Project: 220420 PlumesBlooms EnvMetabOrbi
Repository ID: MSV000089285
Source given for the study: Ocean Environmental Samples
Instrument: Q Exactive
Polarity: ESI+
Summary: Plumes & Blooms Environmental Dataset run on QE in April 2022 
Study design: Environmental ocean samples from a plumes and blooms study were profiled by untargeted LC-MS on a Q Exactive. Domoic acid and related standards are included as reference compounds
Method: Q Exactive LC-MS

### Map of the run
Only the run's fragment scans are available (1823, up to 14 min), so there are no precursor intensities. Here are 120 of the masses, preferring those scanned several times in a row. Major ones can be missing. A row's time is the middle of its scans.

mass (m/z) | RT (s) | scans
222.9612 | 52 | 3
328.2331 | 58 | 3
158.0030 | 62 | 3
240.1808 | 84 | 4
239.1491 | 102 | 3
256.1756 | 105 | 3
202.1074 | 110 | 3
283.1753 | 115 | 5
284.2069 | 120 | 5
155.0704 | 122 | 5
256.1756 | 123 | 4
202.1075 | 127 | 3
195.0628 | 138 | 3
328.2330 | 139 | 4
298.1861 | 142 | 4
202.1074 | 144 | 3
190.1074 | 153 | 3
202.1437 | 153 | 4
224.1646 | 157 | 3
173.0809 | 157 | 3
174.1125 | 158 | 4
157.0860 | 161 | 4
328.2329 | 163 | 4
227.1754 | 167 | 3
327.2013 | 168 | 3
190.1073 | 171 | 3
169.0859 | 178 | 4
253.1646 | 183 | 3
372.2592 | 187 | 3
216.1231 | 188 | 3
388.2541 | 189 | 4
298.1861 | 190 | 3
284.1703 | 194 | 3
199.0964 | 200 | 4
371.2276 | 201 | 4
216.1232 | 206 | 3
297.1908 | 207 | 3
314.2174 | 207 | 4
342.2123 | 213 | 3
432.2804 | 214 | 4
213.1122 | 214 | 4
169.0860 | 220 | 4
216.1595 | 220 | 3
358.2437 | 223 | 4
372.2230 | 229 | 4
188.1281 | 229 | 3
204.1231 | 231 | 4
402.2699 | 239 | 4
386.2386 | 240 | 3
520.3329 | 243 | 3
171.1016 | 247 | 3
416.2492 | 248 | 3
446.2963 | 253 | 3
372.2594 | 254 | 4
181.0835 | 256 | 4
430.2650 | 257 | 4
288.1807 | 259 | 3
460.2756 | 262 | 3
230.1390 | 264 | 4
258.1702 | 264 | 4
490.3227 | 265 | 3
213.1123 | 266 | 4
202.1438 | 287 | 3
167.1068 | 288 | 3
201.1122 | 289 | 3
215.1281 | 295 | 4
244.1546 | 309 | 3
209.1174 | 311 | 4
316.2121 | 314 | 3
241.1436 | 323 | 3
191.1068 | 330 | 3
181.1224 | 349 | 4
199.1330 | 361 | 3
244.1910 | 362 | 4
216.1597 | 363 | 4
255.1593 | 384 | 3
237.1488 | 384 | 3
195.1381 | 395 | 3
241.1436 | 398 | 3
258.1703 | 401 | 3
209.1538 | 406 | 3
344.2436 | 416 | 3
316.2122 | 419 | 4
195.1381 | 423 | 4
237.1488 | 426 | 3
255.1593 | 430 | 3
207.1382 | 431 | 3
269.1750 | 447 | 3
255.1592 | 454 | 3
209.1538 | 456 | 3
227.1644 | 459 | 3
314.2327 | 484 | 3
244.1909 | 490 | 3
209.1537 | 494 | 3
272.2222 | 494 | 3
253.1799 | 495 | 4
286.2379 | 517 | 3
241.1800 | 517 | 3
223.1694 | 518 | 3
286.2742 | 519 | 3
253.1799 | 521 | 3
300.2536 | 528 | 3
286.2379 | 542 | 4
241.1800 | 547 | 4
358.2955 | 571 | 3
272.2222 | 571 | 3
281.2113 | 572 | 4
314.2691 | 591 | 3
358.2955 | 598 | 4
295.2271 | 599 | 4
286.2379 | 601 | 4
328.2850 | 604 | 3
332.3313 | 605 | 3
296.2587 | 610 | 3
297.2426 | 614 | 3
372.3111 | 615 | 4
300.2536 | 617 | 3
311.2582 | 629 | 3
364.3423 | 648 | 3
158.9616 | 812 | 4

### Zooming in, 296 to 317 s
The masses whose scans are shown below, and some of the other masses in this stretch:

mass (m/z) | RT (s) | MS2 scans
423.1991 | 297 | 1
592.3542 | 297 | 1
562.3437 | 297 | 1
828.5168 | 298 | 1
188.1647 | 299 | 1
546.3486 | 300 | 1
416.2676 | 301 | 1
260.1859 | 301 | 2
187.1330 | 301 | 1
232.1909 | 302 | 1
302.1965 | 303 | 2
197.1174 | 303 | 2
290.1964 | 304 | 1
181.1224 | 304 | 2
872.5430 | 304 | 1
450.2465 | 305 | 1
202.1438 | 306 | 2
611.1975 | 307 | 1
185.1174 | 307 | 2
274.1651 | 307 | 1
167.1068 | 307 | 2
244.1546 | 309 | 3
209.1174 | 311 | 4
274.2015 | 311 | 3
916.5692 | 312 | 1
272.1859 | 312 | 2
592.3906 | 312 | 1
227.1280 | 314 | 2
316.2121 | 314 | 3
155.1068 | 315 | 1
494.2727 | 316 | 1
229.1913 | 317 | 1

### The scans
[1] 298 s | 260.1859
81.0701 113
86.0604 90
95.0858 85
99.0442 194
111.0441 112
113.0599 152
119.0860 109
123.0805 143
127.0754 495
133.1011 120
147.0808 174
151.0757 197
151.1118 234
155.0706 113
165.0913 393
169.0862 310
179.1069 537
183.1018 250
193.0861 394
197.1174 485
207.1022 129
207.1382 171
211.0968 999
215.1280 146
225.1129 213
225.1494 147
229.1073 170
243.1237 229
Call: Likely formula C13H22O4 ([M+NH4]+, ion C13H26NO4+). (p = 0.86).
Assigned peaks:
  225.1494 = C13H21O3+ (loss of H2O + NH3)
  215.1280 = C11H19O4+ (loss of C2H7N)
  207.1382 = C13H19O2+ (loss of 2 H2O + NH3)
  197.1174 = C11H17O3+
  183.1018 = C10H15O3+
  179.1069 = C11H15O2+
  165.0913 = C10H13O2+
  151.1118 = C10H15O+
  147.0808 = C10H11O+
  127.0754 = C7H11O2+
  123.0805 = C8H11O+
  119.0860 = C9H11+
  113.0599 = C6H9O2+
  111.0441 = C6H7O2+
  99.0442 = C5H7O2+
  95.0858 = C7H11+
  81.0701 = C6H9+

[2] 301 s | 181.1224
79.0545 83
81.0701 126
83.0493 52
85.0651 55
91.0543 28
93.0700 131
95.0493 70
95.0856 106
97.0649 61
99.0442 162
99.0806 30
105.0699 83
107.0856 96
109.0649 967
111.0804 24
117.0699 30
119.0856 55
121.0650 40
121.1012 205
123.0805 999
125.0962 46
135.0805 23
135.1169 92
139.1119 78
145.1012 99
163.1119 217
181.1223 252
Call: The ion is C11H17O2+. (p = 0.99).
Assigned peaks:
  181.1223 = C11H17O2+ precursor
  163.1119 = C11H15O+ (loss of H2O)
  145.1012 = C11H13+ (loss of 2 H2O)
  139.1119 = C9H15O+ (loss of C2H2O)
  135.1169 = C10H15+ (loss of CH2O2)
  125.0962 = C8H13O+ (loss of C3H4O)
  123.0805 = C8H11O+ (loss of C3H6O)
  121.0650 = C8H9O+ (loss of C3H8O)
  119.0856 = C9H11+ (loss of C2H6O2)
  109.0649 = C7H9O+ (loss of C4H8O)
  107.0856 = C8H11+ (loss of C3H6O2)
  105.0699 = C8H9+ (loss of C3H8O2)
  99.0442 = C5H7O2+ (loss of C6H10)
  97.0649 = C6H9O+ (loss of C5H8O)
  95.0856 = C7H11+ (loss of C4H6O2)
  95.0493 = C6H7O+ (loss of C5H10O)
  93.0700 = C7H9+ (loss of C4H8O2)
  85.0651 = C5H9O+ (loss of C6H8O)
  83.0493 = C5H7O+ (loss of C6H10O)
  81.0701 = C6H9+
  79.0545 = C6H7+

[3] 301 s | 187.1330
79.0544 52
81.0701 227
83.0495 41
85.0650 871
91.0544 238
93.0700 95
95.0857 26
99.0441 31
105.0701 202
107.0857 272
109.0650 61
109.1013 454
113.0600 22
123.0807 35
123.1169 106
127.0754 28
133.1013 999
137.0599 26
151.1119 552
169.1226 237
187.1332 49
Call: The ion is C10H19O3+. (p = 0.94).
Assigned peaks:
  187.1332 = C10H19O3+ precursor
  169.1226 = C10H17O2+ (loss of H2O)
  151.1119 = C10H15O+ (loss of 2 H2O)
  123.1169 = C9H15+ (loss of CH2O2 + H2O)
  109.1013 = C8H13+ (loss of C2H6O3)
  109.0650 = C7H9O+
  107.0857 = C8H11+
  105.0701 = C8H9+
  93.0700 = C7H9+
  91.0544 = C7H7+
  85.0650 = C5H9O+
  83.0495 = C5H7O+
  81.0701 = C6H9+
  79.0544 = C6H7+

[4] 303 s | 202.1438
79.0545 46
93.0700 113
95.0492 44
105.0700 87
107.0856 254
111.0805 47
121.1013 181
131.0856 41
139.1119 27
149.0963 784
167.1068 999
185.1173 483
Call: Likely formula C10H16O3 ([M+NH4]+, ion C10H20NO3+). (p = 0.98). Likely class: Lactones.
Assigned peaks:
  185.1173 = C10H17O3+ (loss of NH3)
  167.1068 = C10H15O2+ (loss of H2O + NH3)
  149.0963 = C10H13O+ (loss of 2 H2O + NH3)
  131.0856 = C10H11+
  111.0805 = C7H11O+ (loss of C3H9NO2)
  107.0856 = C8H11+
  105.0700 = C8H9+
  95.0492 = C6H7O+
  93.0700 = C7H9+
  79.0545 = C6H7+
Candidates for C10H16O3 [M+NH4]+, with the chance of each:
  CC(=O)CCCCC1CCC(=O)O1 (in silico) 17%
  CC(=O)CCC1CC(=O)OC1(C)C 3%
  6,6-dimethyl-5-(2-oxopropyl)oxan-2-one, CC(=O)CC1CCC(=O)OC1(C)C 3%
  other 77%

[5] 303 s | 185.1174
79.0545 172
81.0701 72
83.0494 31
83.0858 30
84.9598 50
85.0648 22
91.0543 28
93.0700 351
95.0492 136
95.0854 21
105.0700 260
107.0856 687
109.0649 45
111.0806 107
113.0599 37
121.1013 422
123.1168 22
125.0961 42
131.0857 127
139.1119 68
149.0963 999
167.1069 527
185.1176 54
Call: Elutes with scan 4, and the two masses fit one molecule, C10H16O3, as [M+NH4]+ there and [M+H]+ here. That would make the ion C10H17O3+.
Assigned peaks:
  185.1176 = C10H17O3+ precursor
  167.1069 = C10H15O2+ (loss of H2O)
  149.0963 = C10H13O+ (loss of 2 H2O)
  139.1119 = C9H15O+ (loss of CH2O2)
  131.0857 = C10H11+ (loss of 3 H2O)
  125.0961 = C8H13O+ (loss of C2H4O2)
  123.1168 = C9H15+ (loss of CH2O3)
  113.0599 = C6H9O2+ (loss of C4H8O)
  111.0806 = C7H11O+ (loss of C3H6O2)
  109.0649 = C7H9O+ (loss of C3H8O2)
  107.0856 = C8H11+ (loss of C2H6O3)
  105.0700 = C8H9+
  95.0854 = C7H11+ (loss of C3H6O3)
  95.0492 = C6H7O+ (loss of C4H10O2)
  93.0700 = C7H9+ (loss of C3H8O3)
  91.0543 = C7H7+
  83.0858 = C6H11+
  83.0494 = C5H7O+
  81.0701 = C6H9+
  79.0545 = C6H7+

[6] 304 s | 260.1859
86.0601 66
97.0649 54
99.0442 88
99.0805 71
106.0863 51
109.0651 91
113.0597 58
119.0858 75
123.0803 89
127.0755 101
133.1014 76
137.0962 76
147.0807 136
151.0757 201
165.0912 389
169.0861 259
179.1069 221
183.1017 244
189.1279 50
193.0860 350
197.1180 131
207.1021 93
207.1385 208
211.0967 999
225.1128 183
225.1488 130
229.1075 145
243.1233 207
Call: Likely formula C13H22O4 ([M+NH4]+, ion C13H26NO4+). Some main peaks are unassigned, so the spectrum may be mixed.

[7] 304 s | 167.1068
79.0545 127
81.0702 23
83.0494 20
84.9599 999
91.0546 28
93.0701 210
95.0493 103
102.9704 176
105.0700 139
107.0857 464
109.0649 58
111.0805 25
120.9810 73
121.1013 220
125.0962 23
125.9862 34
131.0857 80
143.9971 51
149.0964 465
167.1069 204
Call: Comes out with scan 4, and together they fit one molecule, C10H16O3, as [M+NH4]+ there and [M+H-H2O]+ here. That would make the ion C10H15O2+.
Assigned peaks:
  167.1069 = C10H15O2+ precursor
  149.0964 = C10H13O+ (loss of H2O)
  131.0857 = C10H11+ (loss of 2 H2O)
  109.0649 = C7H9O+ (loss of C3H6O)
  107.0857 = C8H11+ (loss of C2H4O2)
  105.0700 = C8H9+ (loss of C2H6O2)
  95.0493 = C6H7O+ (loss of C4H8O)
  93.0701 = C7H9+ (loss of C3H6O2)
  79.0545 = C6H7+ (loss of C4H8O2)

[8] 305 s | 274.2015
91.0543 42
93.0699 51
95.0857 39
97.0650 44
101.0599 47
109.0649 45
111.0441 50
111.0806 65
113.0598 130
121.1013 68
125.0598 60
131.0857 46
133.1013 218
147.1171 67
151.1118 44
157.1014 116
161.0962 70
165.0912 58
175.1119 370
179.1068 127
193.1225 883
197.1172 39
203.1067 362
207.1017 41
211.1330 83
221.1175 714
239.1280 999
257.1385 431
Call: The ion is C14H28NO4+. This scan alone may not settle the call. Some main peaks are unassigned, so the spectrum may be mixed.

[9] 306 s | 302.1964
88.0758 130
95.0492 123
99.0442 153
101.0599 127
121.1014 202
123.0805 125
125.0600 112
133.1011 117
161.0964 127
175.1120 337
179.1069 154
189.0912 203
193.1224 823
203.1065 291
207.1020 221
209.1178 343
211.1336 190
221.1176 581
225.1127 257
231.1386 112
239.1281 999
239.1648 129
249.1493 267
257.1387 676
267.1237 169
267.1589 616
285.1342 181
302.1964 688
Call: Likely formula C15H24O5 ([M+NH4]+, ion C15H28NO5+). (p = 0.90).
Assigned peaks:
  302.1964 = C15H28NO5+ precursor
  267.1589 = C15H23O4+ (loss of H2O + NH3)
  257.1387 = C13H21O5+ (loss of C2H7N)
  249.1493 = C15H21O3+ (loss of 2 H2O + NH3)
  239.1648 = C14H23O3+ (loss of CH5NO2)
  239.1281 = C13H19O4+
  231.1386 = C15H19O2+
  225.1127 = C12H17O4+
  221.1176 = C13H17O3+
  211.1336 = C12H19O3+ (loss of C3H9NO2)
  209.1178 = C12H17O3+
  207.1020 = C12H15O3+
  203.1065 = C13H15O2+
  193.1224 = C12H17O2+
  189.0912 = C12H13O2+
  175.1120 = C12H15O+
  161.0964 = C11H13O+
  125.0600 = C7H9O2+
  123.0805 = C8H11O+
  101.0599 = C5H9O2+
  99.0442 = C5H7O2+
  95.0492 = C6H7O+

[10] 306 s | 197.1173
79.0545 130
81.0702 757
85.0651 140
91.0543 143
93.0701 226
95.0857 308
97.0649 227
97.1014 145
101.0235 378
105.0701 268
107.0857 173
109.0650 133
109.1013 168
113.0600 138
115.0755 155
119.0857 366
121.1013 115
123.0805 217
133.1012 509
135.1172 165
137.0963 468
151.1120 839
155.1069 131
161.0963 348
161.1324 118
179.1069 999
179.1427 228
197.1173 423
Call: The ion is C11H17O3+. (p = 1.00).
Assigned peaks:
  197.1173 = C11H17O3+ precursor
  179.1069 = C11H15O2+ (loss of H2O)
  161.0963 = C11H13O+ (loss of 2 H2O)
  155.1069 = C9H15O2+ (loss of C2H2O)
  151.1120 = C10H15O+ (loss of CH2O2)
  137.0963 = C9H13O+ (loss of C2H4O2)
  135.1172 = C10H15+ (loss of CH2O3)
  123.0805 = C8H11O+ (loss of C3H6O2)
  119.0857 = C9H11+ (loss of C2H6O3)
  115.0755 = C6H11O2+ (loss of C5H6O)
  113.0600 = C6H9O2+ (loss of C5H8O)
  109.1013 = C8H13+ (loss of C3H4O3)
  109.0650 = C7H9O+ (loss of C4H8O2)
  107.0857 = C8H11+ (loss of C3H6O3)
  105.0701 = C8H9+ (loss of C3H8O3)
  101.0235 = C4H5O3+ (loss of C7H12)
  97.1014 = C7H13+
  97.0649 = C6H9O+
  95.0857 = C7H11+
  93.0701 = C7H9+
  91.0543 = C7H7+
  85.0651 = C5H9O+
  81.0702 = C6H9+
  79.0545 = C6H7+

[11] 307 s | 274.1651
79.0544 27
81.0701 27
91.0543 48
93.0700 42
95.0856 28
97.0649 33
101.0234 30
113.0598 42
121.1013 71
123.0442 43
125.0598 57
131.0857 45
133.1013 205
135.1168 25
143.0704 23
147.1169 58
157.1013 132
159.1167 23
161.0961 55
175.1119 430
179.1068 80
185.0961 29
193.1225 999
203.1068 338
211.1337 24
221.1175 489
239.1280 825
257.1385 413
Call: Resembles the [M+H]+ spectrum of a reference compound (NC(CCCCCC(=O)O)CCCCC(=O)O, m/z 246.1700); the precursor differs by +CO. Ion C13H24NO5+, neutral C13H23NO5. The scaffold is a hypothesis.
Assigned peaks:
  257.1385 = C13H21O5+ (loss of NH3)
  239.1280 = C13H19O4+ (loss of H2O + NH3)
  221.1175 = C13H17O3+ (loss of 2 H2O + NH3)
  211.1337 = C12H19O3+ (loss of CH5NO2)
  203.1068 = C13H15O2+
  193.1225 = C12H17O2+
  185.0961 = C13H13O+
  179.1068 = C11H15O2+
  175.1119 = C12H15O+
  161.0961 = C11H13O+
  157.1013 = C12H13+
  147.1169 = C11H15+
  131.0857 = C10H11+
  125.0598 = C7H9O2+
  123.0442 = C7H7O2+
  113.0598 = C6H9O2+
  97.0649 = C6H9O+
  95.0856 = C7H11+
  93.0700 = C7H9+
  91.0543 = C7H7+
  81.0701 = C6H9+
  79.0544 = C6H7+

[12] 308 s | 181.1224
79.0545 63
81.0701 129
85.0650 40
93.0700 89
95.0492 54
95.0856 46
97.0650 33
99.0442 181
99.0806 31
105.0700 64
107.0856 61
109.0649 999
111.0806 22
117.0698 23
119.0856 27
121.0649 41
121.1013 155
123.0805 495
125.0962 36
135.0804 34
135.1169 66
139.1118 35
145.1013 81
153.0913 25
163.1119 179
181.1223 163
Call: The ion is C11H17O2+. (p = 1.00).
Assigned peaks:
  181.1223 = C11H17O2+ precursor
  163.1119 = C11H15O+ (loss of H2O)
  145.1013 = C11H13+ (loss of 2 H2O)
  135.1169 = C10H15+ (loss of CH2O2)
  123.0805 = C8H11O+ (loss of C3H6O)
  121.0649 = C8H9O+ (loss of C3H8O)
  109.0649 = C7H9O+ (loss of C4H8O)
  107.0856 = C8H11+ (loss of C3H6O2)
  105.0700 = C8H9+ (loss of C3H8O2)
  99.0442 = C5H7O2+ (loss of C6H10)
  95.0856 = C7H11+ (loss of C4H6O2)
  95.0492 = C6H7O+ (loss of C5H10O)
  93.0700 = C7H9+ (loss of C4H8O2)
  81.0701 = C6H9+
  79.0545 = C6H7+

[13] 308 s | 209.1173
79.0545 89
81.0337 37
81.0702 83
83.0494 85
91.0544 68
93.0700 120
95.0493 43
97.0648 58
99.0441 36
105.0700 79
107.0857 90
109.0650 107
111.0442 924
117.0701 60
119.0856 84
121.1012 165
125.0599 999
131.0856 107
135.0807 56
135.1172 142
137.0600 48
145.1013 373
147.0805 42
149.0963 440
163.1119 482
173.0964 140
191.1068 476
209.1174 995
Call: The ion is C12H17O3+. (p = 1.00).
Assigned peaks:
  209.1174 = C12H17O3+ precursor
  191.1068 = C12H15O2+ (loss of H2O)
  173.0964 = C12H13O+ (loss of 2 H2O)
  163.1119 = C11H15O+ (loss of CH2O2)
  149.0963 = C10H13O+ (loss of C2H4O2)
  147.0805 = C10H11O+ (loss of C2H6O2)
  145.1013 = C11H13+ (loss of CH2O2 + H2O)
  137.0600 = C8H9O2+ (loss of C4H8O)
  135.1172 = C10H15+ (loss of C2H2O3)
  135.0807 = C9H11O+ (loss of C3H6O2)
  131.0856 = C10H11+ (loss of C2H6O3)
  125.0599 = C7H9O2+ (loss of C5H8O)
  119.0856 = C9H11+ (loss of C3H6O3)
  117.0701 = C9H9+ (loss of C3H8O3)
  111.0442 = C6H7O2+ (loss of C6H10O)
  109.0650 = C7H9O+
  107.0857 = C8H11+
  105.0700 = C8H9+
  97.0648 = C6H9O+
  95.0493 = C6H7O+
  93.0700 = C7H9+
  91.0544 = C7H7+
  83.0494 = C5H7O+
  81.0702 = C6H9+
  79.0545 = C6H7+

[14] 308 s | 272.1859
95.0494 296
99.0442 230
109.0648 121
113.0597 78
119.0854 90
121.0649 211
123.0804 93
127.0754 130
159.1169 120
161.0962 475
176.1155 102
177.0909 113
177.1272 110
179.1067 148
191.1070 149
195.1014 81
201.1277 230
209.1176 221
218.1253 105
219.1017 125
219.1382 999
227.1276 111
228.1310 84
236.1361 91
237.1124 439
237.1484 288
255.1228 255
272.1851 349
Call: Likely formula C14H22O4 ([M+NH4]+, ion C14H26NO4+). (p = 0.98).
Assigned peaks:
  272.1851 = C14H26NO4+ precursor
  237.1484 = C14H21O3+ (loss of H2O + NH3)
  227.1276 = C12H19O4+ (loss of C2H7N)
  219.1382 = C14H19O2+ (loss of 2 H2O + NH3)
  209.1176 = C12H17O3+
  201.1277 = C14H17O+
  195.1014 = C11H15O3+
  191.1070 = C12H15O2+
  179.1067 = C11H15O2+
  177.1272 = C12H17O+
  177.0909 = C11H13O2+
  161.0962 = C11H13O+
  159.1169 = C12H15+
  127.0754 = C7H11O2+
  123.0804 = C8H11O+
  121.0649 = C8H9O+
  119.0854 = C9H11+
  113.0597 = C6H9O2+
  109.0648 = C7H9O+
  99.0442 = C5H7O2+
  95.0494 = C6H7O+

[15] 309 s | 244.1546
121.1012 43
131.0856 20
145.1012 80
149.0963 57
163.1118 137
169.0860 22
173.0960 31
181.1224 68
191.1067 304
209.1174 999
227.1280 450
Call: The ion is C12H22NO4+. (p = 1.00).
Assigned peaks:
  227.1280 = C12H19O4+ (loss of NH3)
  209.1174 = C12H17O3+ (loss of H2O + NH3)
  191.1067 = C12H15O2+ (loss of 2 H2O + NH3)
  181.1224 = C11H17O2+ (loss of CH5NO2)
  163.1118 = C11H15O+
  149.0963 = C10H13O+
  145.1012 = C11H13+

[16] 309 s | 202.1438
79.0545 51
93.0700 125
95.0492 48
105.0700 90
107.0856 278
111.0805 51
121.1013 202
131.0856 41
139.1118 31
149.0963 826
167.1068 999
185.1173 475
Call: Likely formula C10H16O3 ([M+NH4]+, ion C10H20NO3+). (p = 0.98). Likely class: Lactones.
Assigned peaks:
  185.1173 = C10H17O3+ (loss of NH3)
  167.1068 = C10H15O2+ (loss of H2O + NH3)
  149.0963 = C10H13O+ (loss of 2 H2O + NH3)
  131.0856 = C10H11+
  111.0805 = C7H11O+ (loss of C3H9NO2)
  107.0856 = C8H11+
  105.0700 = C8H9+
  95.0492 = C6H7O+
  93.0700 = C7H9+
  79.0545 = C6H7+
Candidates for C10H16O3 [M+NH4]+, with the chance of each:
  CC(=O)CCCCC1CCC(=O)O1 (in silico) 17%
  CC(=O)CCC1CC(=O)OC1(C)C 3%
  6,6-dimethyl-5-(2-oxopropyl)oxan-2-one, CC(=O)CC1CCC(=O)OC1(C)C 3%
  other 77%

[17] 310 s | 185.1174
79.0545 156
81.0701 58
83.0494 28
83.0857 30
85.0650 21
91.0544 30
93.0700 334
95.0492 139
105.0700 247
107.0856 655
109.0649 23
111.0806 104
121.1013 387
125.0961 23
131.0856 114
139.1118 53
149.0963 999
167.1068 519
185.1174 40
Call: Comes out with scan 4, and together they fit one molecule, C10H16O3, as [M+NH4]+ there and [M+H]+ here. The ion is then C10H17O3+.
Assigned peaks:
  185.1174 = C10H17O3+ precursor
  167.1068 = C10H15O2+ (loss of H2O)
  149.0963 = C10H13O+ (loss of 2 H2O)
  139.1118 = C9H15O+ (loss of CH2O2)
  131.0856 = C10H11+ (loss of 3 H2O)
  111.0806 = C7H11O+ (loss of C3H6O2)
  107.0856 = C8H11+ (loss of C2H6O3)
  105.0700 = C8H9+
  95.0492 = C6H7O+ (loss of C4H10O2)
  93.0700 = C7H9+ (loss of C3H8O3)
  81.0701 = C6H9+
  79.0545 = C6H7+

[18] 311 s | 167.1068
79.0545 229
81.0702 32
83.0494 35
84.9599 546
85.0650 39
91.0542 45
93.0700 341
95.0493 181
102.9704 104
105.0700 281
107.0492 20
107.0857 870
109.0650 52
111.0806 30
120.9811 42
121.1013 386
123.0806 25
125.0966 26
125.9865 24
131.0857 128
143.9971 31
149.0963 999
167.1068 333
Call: Elutes with scan 4, and the two masses fit one molecule, C10H16O3, as [M+NH4]+ there and [M+H-H2O]+ here. The ion is then C10H15O2+.
Assigned peaks:
  167.1068 = C10H15O2+ precursor
  149.0963 = C10H13O+ (loss of H2O)
  131.0857 = C10H11+ (loss of 2 H2O)
  109.0650 = C7H9O+ (loss of C3H6O)
  107.0857 = C8H11+ (loss of C2H4O2)
  105.0700 = C8H9+ (loss of C2H6O2)
  95.0493 = C6H7O+ (loss of C4H8O)
  93.0700 = C7H9+ (loss of C3H6O2)
  91.0542 = C7H7+ (loss of C3H8O2)
  79.0545 = C6H7+ (loss of C4H8O2)

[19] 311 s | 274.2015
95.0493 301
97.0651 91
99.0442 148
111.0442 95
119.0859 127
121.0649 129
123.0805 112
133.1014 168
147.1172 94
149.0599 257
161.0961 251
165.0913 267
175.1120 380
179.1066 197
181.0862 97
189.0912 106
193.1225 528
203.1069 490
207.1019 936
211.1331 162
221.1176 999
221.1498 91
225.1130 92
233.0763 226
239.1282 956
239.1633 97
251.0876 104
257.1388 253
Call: Best ion formula, uncertain: C14H28NO4+. This scan alone may not settle the call. Some main peaks are unassigned, so the spectrum may be mixed.

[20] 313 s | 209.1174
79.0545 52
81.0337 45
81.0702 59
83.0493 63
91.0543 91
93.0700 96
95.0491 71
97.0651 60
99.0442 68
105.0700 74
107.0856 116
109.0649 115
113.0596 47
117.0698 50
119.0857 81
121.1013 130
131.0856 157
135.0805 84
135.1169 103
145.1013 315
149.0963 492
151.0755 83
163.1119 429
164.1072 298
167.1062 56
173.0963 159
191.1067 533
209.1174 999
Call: The ion is C12H17O3+. (p = 1.00).
Assigned peaks:
  209.1174 = C12H17O3+ precursor
  191.1067 = C12H15O2+ (loss of H2O)
  173.0963 = C12H13O+ (loss of 2 H2O)
  167.1062 = C10H15O2+ (loss of C2H2O)
  163.1119 = C11H15O+ (loss of CH2O2)
  151.0755 = C9H11O2+ (loss of C3H6O)
  149.0963 = C10H13O+ (loss of C2H4O2)
  145.1013 = C11H13+ (loss of CH2O2 + H2O)
  135.1169 = C10H15+ (loss of C2H2O3)
  135.0805 = C9H11O+ (loss of C3H6O2)
  131.0856 = C10H11+ (loss of C2H6O3)
  119.0857 = C9H11+ (loss of C3H6O3)
  117.0698 = C9H9+ (loss of C3H8O3)
  113.0596 = C6H9O2+ (loss of C6H8O)
  109.0649 = C7H9O+
  107.0856 = C8H11+
  105.0700 = C8H9+
  99.0442 = C5H7O2+
  97.0651 = C6H9O+
  95.0491 = C6H7O+
  93.0700 = C7H9+
  91.0543 = C7H7+
  83.0493 = C5H7O+
  81.0702 = C6H9+
  81.0337 = C5H5O+
  79.0545 = C6H7+

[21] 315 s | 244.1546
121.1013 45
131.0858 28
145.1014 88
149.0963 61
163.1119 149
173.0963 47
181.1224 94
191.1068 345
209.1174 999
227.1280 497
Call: The ion is C12H22NO4+. (p = 1.00).
Assigned peaks:
  227.1280 = C12H19O4+ (loss of NH3)
  209.1174 = C12H17O3+ (loss of H2O + NH3)
  191.1068 = C12H15O2+ (loss of 2 H2O + NH3)
  181.1224 = C11H17O2+ (loss of CH5NO2)
  173.0963 = C12H13O+
  163.1119 = C11H15O+
  149.0963 = C10H13O+
  145.1014 = C11H13+

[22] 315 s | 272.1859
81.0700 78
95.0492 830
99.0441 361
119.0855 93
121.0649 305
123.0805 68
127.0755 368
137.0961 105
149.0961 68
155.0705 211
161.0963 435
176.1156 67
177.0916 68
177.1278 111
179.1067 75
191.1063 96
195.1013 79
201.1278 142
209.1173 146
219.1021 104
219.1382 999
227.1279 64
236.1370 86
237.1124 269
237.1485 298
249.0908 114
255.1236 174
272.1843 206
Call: Likely formula C14H22O4 ([M+NH4]+, ion C14H26NO4+). (p = 0.99).
Assigned peaks:
  272.1843 = C14H26NO4+ precursor
  237.1485 = C14H21O3+ (loss of H2O + NH3)
  227.1279 = C12H19O4+ (loss of C2H7N)
  219.1382 = C14H19O2+ (loss of 2 H2O + NH3)
  209.1173 = C12H17O3+
  201.1278 = C14H17O+
  195.1013 = C11H15O3+
  191.1063 = C12H15O2+
  179.1067 = C11H15O2+
  177.1278 = C12H17O+
  177.0916 = C11H13O2+
  161.0963 = C11H13O+
  155.0705 = C8H11O3+
  149.0961 = C10H13O+
  137.0961 = C9H13O+
  127.0755 = C7H11O2+
  123.0805 = C8H11O+
  121.0649 = C8H9O+
  119.0855 = C9H11+
  99.0441 = C5H7O2+
  95.0492 = C6H7O+
  81.0700 = C6H9+

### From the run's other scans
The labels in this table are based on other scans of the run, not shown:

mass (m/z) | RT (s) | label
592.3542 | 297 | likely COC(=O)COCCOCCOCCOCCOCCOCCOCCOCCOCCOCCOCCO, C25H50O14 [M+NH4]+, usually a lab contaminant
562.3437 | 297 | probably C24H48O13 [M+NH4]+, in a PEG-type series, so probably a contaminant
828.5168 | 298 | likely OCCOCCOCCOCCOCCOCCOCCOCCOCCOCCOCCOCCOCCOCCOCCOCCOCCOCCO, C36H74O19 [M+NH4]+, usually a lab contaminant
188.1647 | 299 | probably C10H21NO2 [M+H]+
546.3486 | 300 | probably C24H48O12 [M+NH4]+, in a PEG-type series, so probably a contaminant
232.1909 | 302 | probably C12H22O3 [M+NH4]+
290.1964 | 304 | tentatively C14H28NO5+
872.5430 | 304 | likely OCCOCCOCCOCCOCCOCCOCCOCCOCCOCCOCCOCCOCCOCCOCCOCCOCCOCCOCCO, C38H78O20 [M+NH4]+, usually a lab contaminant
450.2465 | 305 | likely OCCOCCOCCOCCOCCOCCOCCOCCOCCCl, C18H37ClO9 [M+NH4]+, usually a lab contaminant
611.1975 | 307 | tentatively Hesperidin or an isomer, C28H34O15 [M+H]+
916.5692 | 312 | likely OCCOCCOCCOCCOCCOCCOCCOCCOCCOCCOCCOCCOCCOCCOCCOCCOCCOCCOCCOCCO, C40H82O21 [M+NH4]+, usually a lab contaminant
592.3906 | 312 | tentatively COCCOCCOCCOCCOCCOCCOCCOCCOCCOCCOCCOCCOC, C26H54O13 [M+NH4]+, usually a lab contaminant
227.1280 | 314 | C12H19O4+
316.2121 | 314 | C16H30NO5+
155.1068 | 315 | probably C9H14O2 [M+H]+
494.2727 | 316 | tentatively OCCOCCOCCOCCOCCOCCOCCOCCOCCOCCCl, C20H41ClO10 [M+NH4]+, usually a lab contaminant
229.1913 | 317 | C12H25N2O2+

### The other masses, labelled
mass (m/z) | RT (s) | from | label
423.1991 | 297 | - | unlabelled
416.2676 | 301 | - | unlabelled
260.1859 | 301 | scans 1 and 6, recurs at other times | probably C13H22O4 [M+NH4]+ (perhaps background, or a peak's tail)
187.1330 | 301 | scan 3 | C10H19O3+
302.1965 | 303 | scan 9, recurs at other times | probably C15H24O5 [M+NH4]+ (perhaps background, or a peak's tail)
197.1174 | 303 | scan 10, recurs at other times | C11H17O3+ (perhaps background, or a peak's tail)
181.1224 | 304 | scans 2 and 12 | C11H17O2+
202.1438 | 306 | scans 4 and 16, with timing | probably [M+NH4]+ of the molecule that gives 185.1174 (C10H16O3)
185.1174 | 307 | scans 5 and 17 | probably C10H16O3 [M+H]+
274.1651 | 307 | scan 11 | probably C13H23NO5 [M+H]+
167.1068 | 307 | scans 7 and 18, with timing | probably [M+H-H2O]+ of the molecule that gives 185.1174 (C10H16O3)
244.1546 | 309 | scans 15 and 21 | C12H22NO4+
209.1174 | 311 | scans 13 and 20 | C12H17O3+
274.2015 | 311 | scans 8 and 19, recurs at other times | probably C14H28NO4+ (the spectrum may be mixed) (perhaps background, or a peak's tail)
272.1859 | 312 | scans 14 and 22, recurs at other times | probably C14H22O4 [M+NH4]+ (perhaps background, or a peak's tail)

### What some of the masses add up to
- At 307 s, 3 masses probably come from one molecule, C10H16O3: 185.1174 [M+H]+, 202.1438 [M+NH4]+ and 167.1068 [M+H-H2O]+.